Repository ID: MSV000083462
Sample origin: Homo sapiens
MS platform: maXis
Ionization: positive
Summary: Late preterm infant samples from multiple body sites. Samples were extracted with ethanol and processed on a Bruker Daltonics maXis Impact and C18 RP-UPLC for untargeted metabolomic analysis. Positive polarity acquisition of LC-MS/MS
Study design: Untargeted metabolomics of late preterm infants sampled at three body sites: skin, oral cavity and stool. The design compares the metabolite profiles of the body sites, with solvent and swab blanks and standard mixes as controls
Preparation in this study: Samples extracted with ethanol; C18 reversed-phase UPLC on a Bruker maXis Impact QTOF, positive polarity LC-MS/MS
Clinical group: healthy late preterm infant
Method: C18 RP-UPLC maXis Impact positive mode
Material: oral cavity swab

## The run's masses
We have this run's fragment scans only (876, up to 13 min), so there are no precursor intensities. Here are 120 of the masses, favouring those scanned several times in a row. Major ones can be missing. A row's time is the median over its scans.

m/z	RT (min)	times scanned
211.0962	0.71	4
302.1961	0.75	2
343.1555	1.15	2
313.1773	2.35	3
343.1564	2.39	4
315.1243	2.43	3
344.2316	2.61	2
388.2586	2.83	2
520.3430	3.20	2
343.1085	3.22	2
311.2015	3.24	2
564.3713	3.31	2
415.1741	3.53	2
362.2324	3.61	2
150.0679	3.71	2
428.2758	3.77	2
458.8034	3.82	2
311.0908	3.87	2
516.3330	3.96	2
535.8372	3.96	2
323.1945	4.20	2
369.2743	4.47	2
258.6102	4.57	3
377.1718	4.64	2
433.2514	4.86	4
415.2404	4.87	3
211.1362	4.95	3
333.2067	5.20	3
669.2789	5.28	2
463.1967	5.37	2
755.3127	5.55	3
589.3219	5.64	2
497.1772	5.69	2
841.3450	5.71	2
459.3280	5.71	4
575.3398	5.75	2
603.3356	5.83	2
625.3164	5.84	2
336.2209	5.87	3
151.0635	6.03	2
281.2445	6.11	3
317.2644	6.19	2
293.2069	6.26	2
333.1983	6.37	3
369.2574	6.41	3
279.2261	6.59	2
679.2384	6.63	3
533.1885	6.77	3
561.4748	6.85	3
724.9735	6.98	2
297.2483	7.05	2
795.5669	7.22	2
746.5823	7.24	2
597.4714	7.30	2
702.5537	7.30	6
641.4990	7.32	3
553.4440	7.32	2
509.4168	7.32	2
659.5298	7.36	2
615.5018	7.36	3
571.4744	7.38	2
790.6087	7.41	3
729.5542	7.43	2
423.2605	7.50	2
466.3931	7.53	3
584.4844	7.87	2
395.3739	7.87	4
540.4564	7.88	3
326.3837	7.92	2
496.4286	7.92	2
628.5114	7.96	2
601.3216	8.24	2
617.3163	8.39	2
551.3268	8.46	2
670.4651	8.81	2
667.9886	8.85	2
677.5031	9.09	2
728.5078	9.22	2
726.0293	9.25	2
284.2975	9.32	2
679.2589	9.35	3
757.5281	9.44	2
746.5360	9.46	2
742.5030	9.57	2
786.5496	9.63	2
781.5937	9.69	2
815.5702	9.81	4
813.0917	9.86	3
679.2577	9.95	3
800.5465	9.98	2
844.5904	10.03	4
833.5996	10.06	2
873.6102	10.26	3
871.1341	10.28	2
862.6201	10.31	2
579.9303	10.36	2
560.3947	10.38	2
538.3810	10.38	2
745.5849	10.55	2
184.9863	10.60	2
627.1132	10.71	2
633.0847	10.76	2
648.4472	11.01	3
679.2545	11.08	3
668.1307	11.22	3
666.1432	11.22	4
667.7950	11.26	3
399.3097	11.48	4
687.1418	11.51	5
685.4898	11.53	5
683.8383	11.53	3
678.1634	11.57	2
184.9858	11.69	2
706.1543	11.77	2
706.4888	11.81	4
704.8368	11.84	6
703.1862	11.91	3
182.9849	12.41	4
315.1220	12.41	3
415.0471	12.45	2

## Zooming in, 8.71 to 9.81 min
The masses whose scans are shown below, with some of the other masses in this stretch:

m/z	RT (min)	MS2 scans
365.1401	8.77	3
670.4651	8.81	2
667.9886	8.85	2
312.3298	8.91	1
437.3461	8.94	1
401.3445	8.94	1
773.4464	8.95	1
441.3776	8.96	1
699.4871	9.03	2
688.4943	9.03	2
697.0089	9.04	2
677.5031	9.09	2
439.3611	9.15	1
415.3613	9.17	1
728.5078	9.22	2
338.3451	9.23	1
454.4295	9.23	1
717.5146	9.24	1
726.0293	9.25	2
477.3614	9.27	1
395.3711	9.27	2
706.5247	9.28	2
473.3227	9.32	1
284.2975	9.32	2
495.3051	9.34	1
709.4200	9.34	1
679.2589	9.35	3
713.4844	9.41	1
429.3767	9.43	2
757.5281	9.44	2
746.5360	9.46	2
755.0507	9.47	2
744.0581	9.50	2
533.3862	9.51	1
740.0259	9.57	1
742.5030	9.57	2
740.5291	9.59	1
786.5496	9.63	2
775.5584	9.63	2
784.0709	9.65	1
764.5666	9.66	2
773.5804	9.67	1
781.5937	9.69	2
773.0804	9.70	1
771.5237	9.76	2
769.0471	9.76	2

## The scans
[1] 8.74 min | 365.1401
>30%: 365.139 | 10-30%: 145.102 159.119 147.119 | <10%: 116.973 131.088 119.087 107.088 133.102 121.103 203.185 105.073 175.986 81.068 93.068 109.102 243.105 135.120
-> Ion formula probably C22H21O5+.
Fragment ions: 365.139 C22H21O5+ precursor | 243.105 C15H15O3+ | 159.119 C12H15+ | 147.119 C11H15+ | 145.102 C11H13+ | 133.102 C10H13+ | 121.103 C9H13+ | 119.087 C9H11+ | 109.102 C8H13+ | 107.088 C8H11+ | 81.068 C6H9+

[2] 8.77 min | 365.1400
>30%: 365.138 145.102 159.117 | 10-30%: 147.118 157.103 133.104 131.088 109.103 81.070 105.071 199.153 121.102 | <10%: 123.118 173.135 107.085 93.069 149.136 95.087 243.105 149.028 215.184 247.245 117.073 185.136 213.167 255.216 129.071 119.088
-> Ion formula probably C20H22NaO5+. This scan alone may not settle the call.
Fragment ions: 365.138 C20H22NaO5+ precursor | 243.105 C15H15O3+ | 173.135 C13H17+ | 159.117 C12H15+ | 157.103 C12H13+ | 147.118 C11H15+ | 145.102 C11H13+ | 129.071 C10H9+ | 123.118 C9H15+ | 121.102 C9H13+ | 109.103 C8H13+ | 107.085 C8H11+ | 105.071 C8H9+ | 95.087 C7H11+ | 81.070 C6H9+

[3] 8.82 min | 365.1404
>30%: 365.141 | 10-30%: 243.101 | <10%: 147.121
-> Ion formula probably C20H22NaO5+. This scan alone may not settle the call.

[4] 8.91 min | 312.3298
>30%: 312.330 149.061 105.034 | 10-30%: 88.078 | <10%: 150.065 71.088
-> Ion formula C20H42NO+; adduct and structure open. This scan alone may not settle the call.

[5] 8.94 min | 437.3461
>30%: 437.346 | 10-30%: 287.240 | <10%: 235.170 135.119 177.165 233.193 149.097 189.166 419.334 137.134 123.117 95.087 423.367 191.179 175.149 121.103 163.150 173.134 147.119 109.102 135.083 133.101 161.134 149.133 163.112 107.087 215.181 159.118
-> Ion formula C30H45O2+; adduct and structure open. Class: Prenol lipids. This scan alone may not settle the call.
Fragment ions: 437.346 C30H45O2+ precursor | 419.334 C30H43O+ | 287.240 C20H31O+ | 235.170 C15H23O2+ | 233.193 C16H25O+ | 215.181 C16H23+ | 191.179 C14H23+ | 189.166 C14H21+ | 177.165 C13H21+ | 175.149 C13H19+ | 173.134 C13H17+ | 163.150 C12H19+ | 163.112 C11H15O+ | 161.134 C12H17+ | 159.118 C12H15+ | 149.133 C11H17+ | 149.097 C10H13O+ | 147.119 C11H15+ | 137.134 C10H17+ | 135.119 C10H15+ | 135.083 C9H11O+ | 133.101 C10H13+ | 123.117 C9H15+ | 121.103 C9H13+ | 109.102 C8H13+ | 107.087 C8H11+ | 95.087 C7H11+
Structure candidates for C30H44O2 [M+H]+, most likely first: CC1CCC2(C)CCC3(C)C(=CC(=O)C4C5(C)C=CC(=O)C(C)(C)C5CCC43C)C2C1C (in silico): 0.05 | CC1(C)CCC2(C)CCC3(C)C(=CC(=O)C4C5(C)C=CC(=O)C(C)(C)C5CCC43C)C2C1 (in silico): 0.05 | not listed: 0.90

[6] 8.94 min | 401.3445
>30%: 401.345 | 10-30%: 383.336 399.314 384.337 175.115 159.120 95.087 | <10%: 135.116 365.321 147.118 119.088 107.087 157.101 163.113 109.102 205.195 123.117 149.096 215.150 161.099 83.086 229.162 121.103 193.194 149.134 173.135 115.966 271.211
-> Ion formula C27H45O2+; adduct and structure open. Class: Steroids and steroid derivatives. This scan alone may not settle the call.
Fragment ions: 401.345 C27H45O2+ precursor | 383.336 C27H43O+ | 365.321 C27H41+ | 229.162 C16H21O+ | 205.195 C15H25+ | 193.194 C14H25+ | 173.135 C13H17+ | 163.113 C11H15O+ | 157.101 C12H13+ | 149.134 C11H17+ | 149.096 C10H13O+ | 147.118 C11H15+ | 135.116 C10H15+ | 123.117 C9H15+ | 121.103 C9H13+ | 109.102 C8H13+ | 107.087 C8H11+ | 95.087 C7H11+ | 83.086 C6H11+
Structure candidates for C27H44O2 [M+H]+, most likely first: alfacalcidol, C=C1C(=CC=C2CCCC3(C)C2CCC3C(C)CCCC(C)C)CC(O)CC1O: 0.30 | 7-Oxocholesterol, CC(C)CCCC(C)C1CCC2C3C(=O)C=C4CC(O)CCC4(C)C3CCC12C: 0.07 | 25-epoxycholesterol, CC(CCC1OC1(C)C)C1CCC2C3CC=C4CC(O)CCC4(C)C3CCC12C: 0.06 | not listed: 0.57

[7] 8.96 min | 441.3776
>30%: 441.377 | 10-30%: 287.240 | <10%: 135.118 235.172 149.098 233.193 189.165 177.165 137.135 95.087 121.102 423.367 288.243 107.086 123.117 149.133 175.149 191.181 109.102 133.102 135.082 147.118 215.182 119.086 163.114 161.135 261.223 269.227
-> Likely formula C30H48O2 ([M+H]+, ion C30H49O2+). Class: Prenol lipids. This scan alone may not settle the call.
Fragment ions: 441.377 C30H49O2+ precursor | 423.367 C30H47O+ | 287.240 C20H31O+ | 269.227 C20H29+ | 261.223 C18H29O+ | 235.172 C15H23O2+ | 233.193 C16H25O+ | 215.182 C16H23+ | 191.181 C14H23+ | 189.165 C14H21+ | 177.165 C13H21+ | 175.149 C13H19+ | 163.114 C11H15O+ | 161.135 C12H17+ | 149.133 C11H17+ | 149.098 C10H13O+ | 147.118 C11H15+ | 137.135 C10H17+ | 135.118 C10H15+ | 135.082 C9H11O+ | 133.102 C10H13+ | 123.117 C9H15+ | 121.102 C9H13+ | 119.086 C9H11+ | 109.102 C8H13+ | 107.086 C8H11+ | 95.087 C7H11+
Structure candidates for C30H48O2 [M+H]+, most likely first: 11-oxo-alpha-amyrin, CC1CCC2(C)CCC3(C)C(=CC(=O)C4C5(C)CCC(O)C(C)(C)C5CCC43C)C2C1C: 0.26 | 11-oxo-beta-amyrin, CC1(C)CCC2(C)CCC3(C)C(=CC(=O)C4C5(C)CCC(O)C(C)(C)C5CCC43C)C2C1: 0.18 | not listed: 0.56

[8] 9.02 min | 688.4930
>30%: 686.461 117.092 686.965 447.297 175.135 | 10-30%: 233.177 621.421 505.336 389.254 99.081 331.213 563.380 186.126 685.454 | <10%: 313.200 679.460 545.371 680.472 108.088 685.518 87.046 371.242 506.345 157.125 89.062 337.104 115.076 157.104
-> Ion formula probably C37H70NO10+. This ion alone may not settle the call.
Fragment ions: 563.380 C29H55O10+ | 545.371 C29H53O9+ | 505.336 C26H49O9+ | 447.297 C23H43O8+ | 389.254 C20H37O7+ | 371.242 C20H35O6+ | 331.213 C17H31O6+ | 313.200 C17H29O5+ | 233.177 C12H25O4+ | 157.125 C9H17O2+ | 117.092 C6H13O2+ | 115.076 C6H11O2+ | 99.081 C6H11O+ | 87.046 C4H7O2+

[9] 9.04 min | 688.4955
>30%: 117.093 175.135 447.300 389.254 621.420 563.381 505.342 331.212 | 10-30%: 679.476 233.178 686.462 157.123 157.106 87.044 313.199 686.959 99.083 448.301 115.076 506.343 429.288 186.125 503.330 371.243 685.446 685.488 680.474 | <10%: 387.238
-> Ion formula probably C37H70NO10+. This ion alone may not settle the call.
Fragment ions: 563.381 C29H55O10+ | 505.342 C26H49O9+ | 447.300 C23H43O8+ | 429.288 C23H41O7+ | 389.254 C20H37O7+ | 387.238 C20H35O7+ | 371.243 C20H35O6+ | 331.212 C17H31O6+ | 175.135 C9H19O3+ | 157.123 C9H17O2+ | 117.093 C6H13O2+ | 115.076 C6H11O2+ | 87.044 C4H7O2+

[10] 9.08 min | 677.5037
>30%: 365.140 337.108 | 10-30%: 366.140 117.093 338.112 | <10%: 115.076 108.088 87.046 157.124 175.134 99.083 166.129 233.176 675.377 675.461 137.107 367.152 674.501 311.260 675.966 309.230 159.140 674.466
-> Ion formula probably C37H70N2NaO7+. This scan alone may not settle the call.

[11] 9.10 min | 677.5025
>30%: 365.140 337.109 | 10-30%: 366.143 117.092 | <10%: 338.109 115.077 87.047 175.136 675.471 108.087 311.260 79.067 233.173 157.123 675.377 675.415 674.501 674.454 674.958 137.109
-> Ion formula probably C37H70N2NaO7+. This scan alone may not settle the call.

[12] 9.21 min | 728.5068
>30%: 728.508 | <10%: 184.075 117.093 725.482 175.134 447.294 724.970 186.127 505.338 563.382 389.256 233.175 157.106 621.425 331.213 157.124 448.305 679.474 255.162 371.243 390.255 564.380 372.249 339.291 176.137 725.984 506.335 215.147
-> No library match. Ranked ion formulas (unconfirmed): C43H70NO8+, score 0.13. Fragments with one fitting formula: 117.093 C6H13O2+.

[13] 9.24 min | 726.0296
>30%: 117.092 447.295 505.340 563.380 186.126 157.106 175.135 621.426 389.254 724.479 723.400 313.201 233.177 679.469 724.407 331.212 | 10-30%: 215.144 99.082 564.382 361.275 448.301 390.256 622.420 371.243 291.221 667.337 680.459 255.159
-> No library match. Formula: undetermined. Fragments with one fitting formula: 99.082 C6H11O+.

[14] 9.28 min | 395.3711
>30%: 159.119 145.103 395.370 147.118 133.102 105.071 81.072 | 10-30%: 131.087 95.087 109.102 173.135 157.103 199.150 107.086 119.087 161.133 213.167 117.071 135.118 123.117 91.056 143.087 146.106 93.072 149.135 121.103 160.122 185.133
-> Ion formula probably C29H47+. Class: Steroids and steroid derivatives.
Fragment ions: 395.370 C29H47+ precursor | 213.167 C16H21+ | 199.150 C15H19+ | 185.133 C14H17+ | 173.135 C13H17+ | 161.133 C12H17+ | 159.119 C12H15+ | 157.103 C12H13+ | 147.118 C11H15+ | 145.103 C11H13+ | 143.087 C11H11+ | 135.118 C10H15+ | 133.102 C10H13+ | 131.087 C10H11+ | 123.117 C9H15+ | 121.103 C9H13+ | 119.087 C9H11+ | 117.071 C9H9+ | 109.102 C8H13+ | 107.086 C8H11+ | 105.071 C8H9+ | 95.087 C7H11+ | 93.072 C7H9+ | 91.056 C7H7+ | 81.072 C6H9+
Structure candidates, most likely first: Ikshusterol, CCC(CCC(C)C1CCC2C3C(O)C=C4CC(O)CCC4(C)C3CCC12C)C(C)C as [M+H-2H2O]+: 0.19 | Stigmast-4-ene-3,6-diol, CCC(CCC(C)C1CCC2C3CC(O)C4=CC(O)CCC4(C)C3CCC12C)C(C)C as [M+H-2H2O]+: 0.04 | CCC(CCC(C)C1CCC2C3C=CC4=CC=CCC4(C)C3CCC12C)C(C)C as [M+H]+: 0.04 | not listed: 0.73

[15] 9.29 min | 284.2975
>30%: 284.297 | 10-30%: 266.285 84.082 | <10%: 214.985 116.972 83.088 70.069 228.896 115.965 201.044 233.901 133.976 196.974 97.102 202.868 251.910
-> Ion formula probably C18H38NO+.

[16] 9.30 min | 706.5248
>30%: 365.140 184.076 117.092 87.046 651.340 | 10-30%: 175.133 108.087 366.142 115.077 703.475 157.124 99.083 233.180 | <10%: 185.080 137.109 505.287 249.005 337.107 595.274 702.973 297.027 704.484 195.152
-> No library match. Formula: undetermined. Fragments with one fitting formula: 137.109 C8H13N2+, 87.046 C4H7O2+.

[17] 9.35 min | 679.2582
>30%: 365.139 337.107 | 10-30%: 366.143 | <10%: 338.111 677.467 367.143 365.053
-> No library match. Ranked ion formulas (unconfirmed): C33H43O15+, score 0.30; C31H44NaO15+, score 0.10.

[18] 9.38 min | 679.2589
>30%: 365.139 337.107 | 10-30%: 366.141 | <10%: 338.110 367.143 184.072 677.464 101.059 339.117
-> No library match. Ranked ion formulas (unconfirmed): C33H43O15+, score 0.39; C31H44NaO15+, score 0.10.

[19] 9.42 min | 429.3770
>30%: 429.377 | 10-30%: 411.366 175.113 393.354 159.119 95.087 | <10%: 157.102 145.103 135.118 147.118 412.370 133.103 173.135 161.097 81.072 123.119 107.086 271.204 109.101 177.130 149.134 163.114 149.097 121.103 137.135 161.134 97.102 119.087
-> [M+H]+ of C29H48O2; a weak lead is CCC(CCC(C)C1CCC2C3C(=O)C=C4CC(O)CCC4(C)C3CCC12C)C(C)C or something close to it. Class: Steroids and steroid derivatives.
Fragment ions: 429.377 C29H49O2+ precursor | 411.366 C29H47O+ | 393.354 C29H45+ | 271.204 C19H27O+ | 177.130 C12H17O+ | 175.113 C12H15O+ | 173.135 C13H17+ | 161.134 C12H17+ | 161.097 C11H13O+ | 159.119 C12H15+ | 157.102 C12H13+ | 149.134 C11H17+ | 149.097 C10H13O+ | 147.118 C11H15+ | 145.103 C11H13+ | 137.135 C10H17+ | 135.118 C10H15+ | 133.103 C10H13+ | 123.119 C9H15+ | 121.103 C9H13+ | 119.087 C9H11+ | 109.101 C8H13+ | 107.086 C8H11+ | 97.102 C7H13+ | 95.087 C7H11+
Structure candidates for C29H48O2 [M+H]+, most likely first: CCC(CCC(C)C1CCC2C3C(=O)C=C4CC(O)CCC4(C)C3CCC12C)C(C)C: 0.24 | 6alpha-hydroxystigmast-4-en-3-one, CCC(CCC(C)C1CCC2C3CC(O)C4=CC(=O)CCC4(C)C3CCC12C)C(C)C: 0.10 | CCC(CCC(C)C1CCC2C3C(C=O)=C4CC(O)CCC4(C)C3CCC12C)C(C)C: 0.05 | not listed: 0.61

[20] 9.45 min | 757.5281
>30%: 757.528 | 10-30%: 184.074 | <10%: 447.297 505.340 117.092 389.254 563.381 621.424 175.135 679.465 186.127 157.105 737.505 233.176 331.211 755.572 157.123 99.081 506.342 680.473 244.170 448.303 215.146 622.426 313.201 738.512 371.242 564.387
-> Ion formula probably C42H75N2NaO6P+. This ion alone may not settle the call.
Fragment ions: 757.528 C42H75N2NaO6P+ precursor | 564.387 C32H55NO5P+ | 215.146 C15H19O+ | 157.123 C9H17O2+ | 117.092 C6H13O2+ | 99.081 C6H11O+

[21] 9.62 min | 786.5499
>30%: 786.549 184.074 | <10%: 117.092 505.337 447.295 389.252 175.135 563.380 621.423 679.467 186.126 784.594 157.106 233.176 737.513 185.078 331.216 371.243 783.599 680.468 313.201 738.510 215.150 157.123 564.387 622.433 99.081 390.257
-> Ion formula probably C44H78NNaO7P+. This ion alone may not settle the call.
Fragment ions: 786.549 C44H78NNaO7P+ precursor | 233.176 C12H25O4+ | 175.135 C9H19O3+ | 117.092 C6H13O2+

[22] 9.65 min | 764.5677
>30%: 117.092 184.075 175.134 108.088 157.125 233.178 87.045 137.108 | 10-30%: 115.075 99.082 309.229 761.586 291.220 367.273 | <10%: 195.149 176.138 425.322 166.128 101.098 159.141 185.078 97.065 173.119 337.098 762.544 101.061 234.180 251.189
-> Tentatively the lipid PC O-36:6 (C44H78NO7P, [M+H]+). This scan alone may not settle the call.
Fragment ions: 175.134 C9H19O3+ | 173.119 C9H17O3+ | 157.125 C9H17O2+ | 117.092 C6H13O2+ | 115.075 C6H11O2+ | 101.098 C6H13O+ | 101.061 C5H9O2+ | 99.082 C6H11O+ | 97.065 C6H9O+ | 87.045 C4H7O2+

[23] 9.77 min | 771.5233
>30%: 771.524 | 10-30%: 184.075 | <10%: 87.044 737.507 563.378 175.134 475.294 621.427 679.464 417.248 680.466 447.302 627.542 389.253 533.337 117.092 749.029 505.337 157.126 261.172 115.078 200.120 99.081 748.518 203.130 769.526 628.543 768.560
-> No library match. Formula: undetermined. Mass differences fit C3H9NO2 to 680.466. Fragments with one fitting formula: 87.044 C4H7O2+.

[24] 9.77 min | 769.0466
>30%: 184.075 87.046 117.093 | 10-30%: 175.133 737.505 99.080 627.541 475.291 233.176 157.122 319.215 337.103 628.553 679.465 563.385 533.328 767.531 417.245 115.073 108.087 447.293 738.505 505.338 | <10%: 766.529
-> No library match. Formula: undetermined. Fragments with one fitting formula: 117.093 C6H13O2+, 87.046 C4H7O2+.

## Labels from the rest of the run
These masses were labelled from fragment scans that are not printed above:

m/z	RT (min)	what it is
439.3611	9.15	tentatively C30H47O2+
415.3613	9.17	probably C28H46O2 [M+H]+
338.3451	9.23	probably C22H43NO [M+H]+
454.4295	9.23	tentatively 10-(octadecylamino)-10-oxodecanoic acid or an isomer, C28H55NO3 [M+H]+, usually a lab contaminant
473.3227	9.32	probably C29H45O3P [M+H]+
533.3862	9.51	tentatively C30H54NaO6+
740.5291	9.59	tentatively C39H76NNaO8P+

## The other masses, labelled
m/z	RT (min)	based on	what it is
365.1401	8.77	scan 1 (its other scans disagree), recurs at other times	tentatively C22H21O5+ (perhaps background, or a peak's tail)
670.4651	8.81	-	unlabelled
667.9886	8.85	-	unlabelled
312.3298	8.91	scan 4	probably C20H42NO+
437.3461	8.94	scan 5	probably C30H45O2+
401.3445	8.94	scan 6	probably C27H45O2+
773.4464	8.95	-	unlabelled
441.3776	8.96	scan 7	probably C30H48O2 [M+H]+
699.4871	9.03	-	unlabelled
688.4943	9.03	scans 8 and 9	tentatively C37H70NO10+
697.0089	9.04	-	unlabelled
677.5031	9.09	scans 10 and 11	tentatively C37H70N2NaO7+
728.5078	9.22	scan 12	unlabelled
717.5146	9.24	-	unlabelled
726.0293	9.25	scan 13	unlabelled
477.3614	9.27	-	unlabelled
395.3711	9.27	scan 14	tentatively C29H47+
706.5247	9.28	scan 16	unlabelled
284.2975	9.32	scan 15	tentatively C18H38NO+
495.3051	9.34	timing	probably [M+Na]+ of the molecule that gives 473.3227 (C29H45O3P)
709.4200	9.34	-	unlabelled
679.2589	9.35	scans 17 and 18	unlabelled
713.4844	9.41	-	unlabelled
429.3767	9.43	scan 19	tentatively CCC(CCC(C)C1CCC2C3C(=O)C=C4CC(O)CCC4(C)C3CCC12C)C(C)C or an isomer, C29H48O2 [M+H]+
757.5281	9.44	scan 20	tentatively C42H75N2NaO6P+
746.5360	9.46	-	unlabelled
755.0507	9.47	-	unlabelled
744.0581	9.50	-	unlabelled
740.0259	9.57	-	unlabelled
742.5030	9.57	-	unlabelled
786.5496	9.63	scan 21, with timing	probably [M+Na]+ of the molecule that gives 764.5666 (tentatively PC O-36:6)
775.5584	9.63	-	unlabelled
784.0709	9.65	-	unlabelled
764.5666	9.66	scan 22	tentatively PC O-36:6, C44H78NO7P [M+H]+
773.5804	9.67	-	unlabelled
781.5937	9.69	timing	probably [M+NH4]+ of the molecule that gives 764.5666 (tentatively PC O-36:6)
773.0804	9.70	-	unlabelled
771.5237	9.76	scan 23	unlabelled
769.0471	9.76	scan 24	unlabelled

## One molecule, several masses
- At 9.32 min, 2 masses probably come from one molecule, C29H45O3P: 473.3227 [M+H]+ and 495.3051 [M+Na]+.
- At 9.66 min, 3 masses probably come from one molecule, tentatively PC O-36:6 (C44H78NO7P): 764.5666 [M+H]+, 786.5496 [M+Na]+ and 781.5937 [M+NH4]+.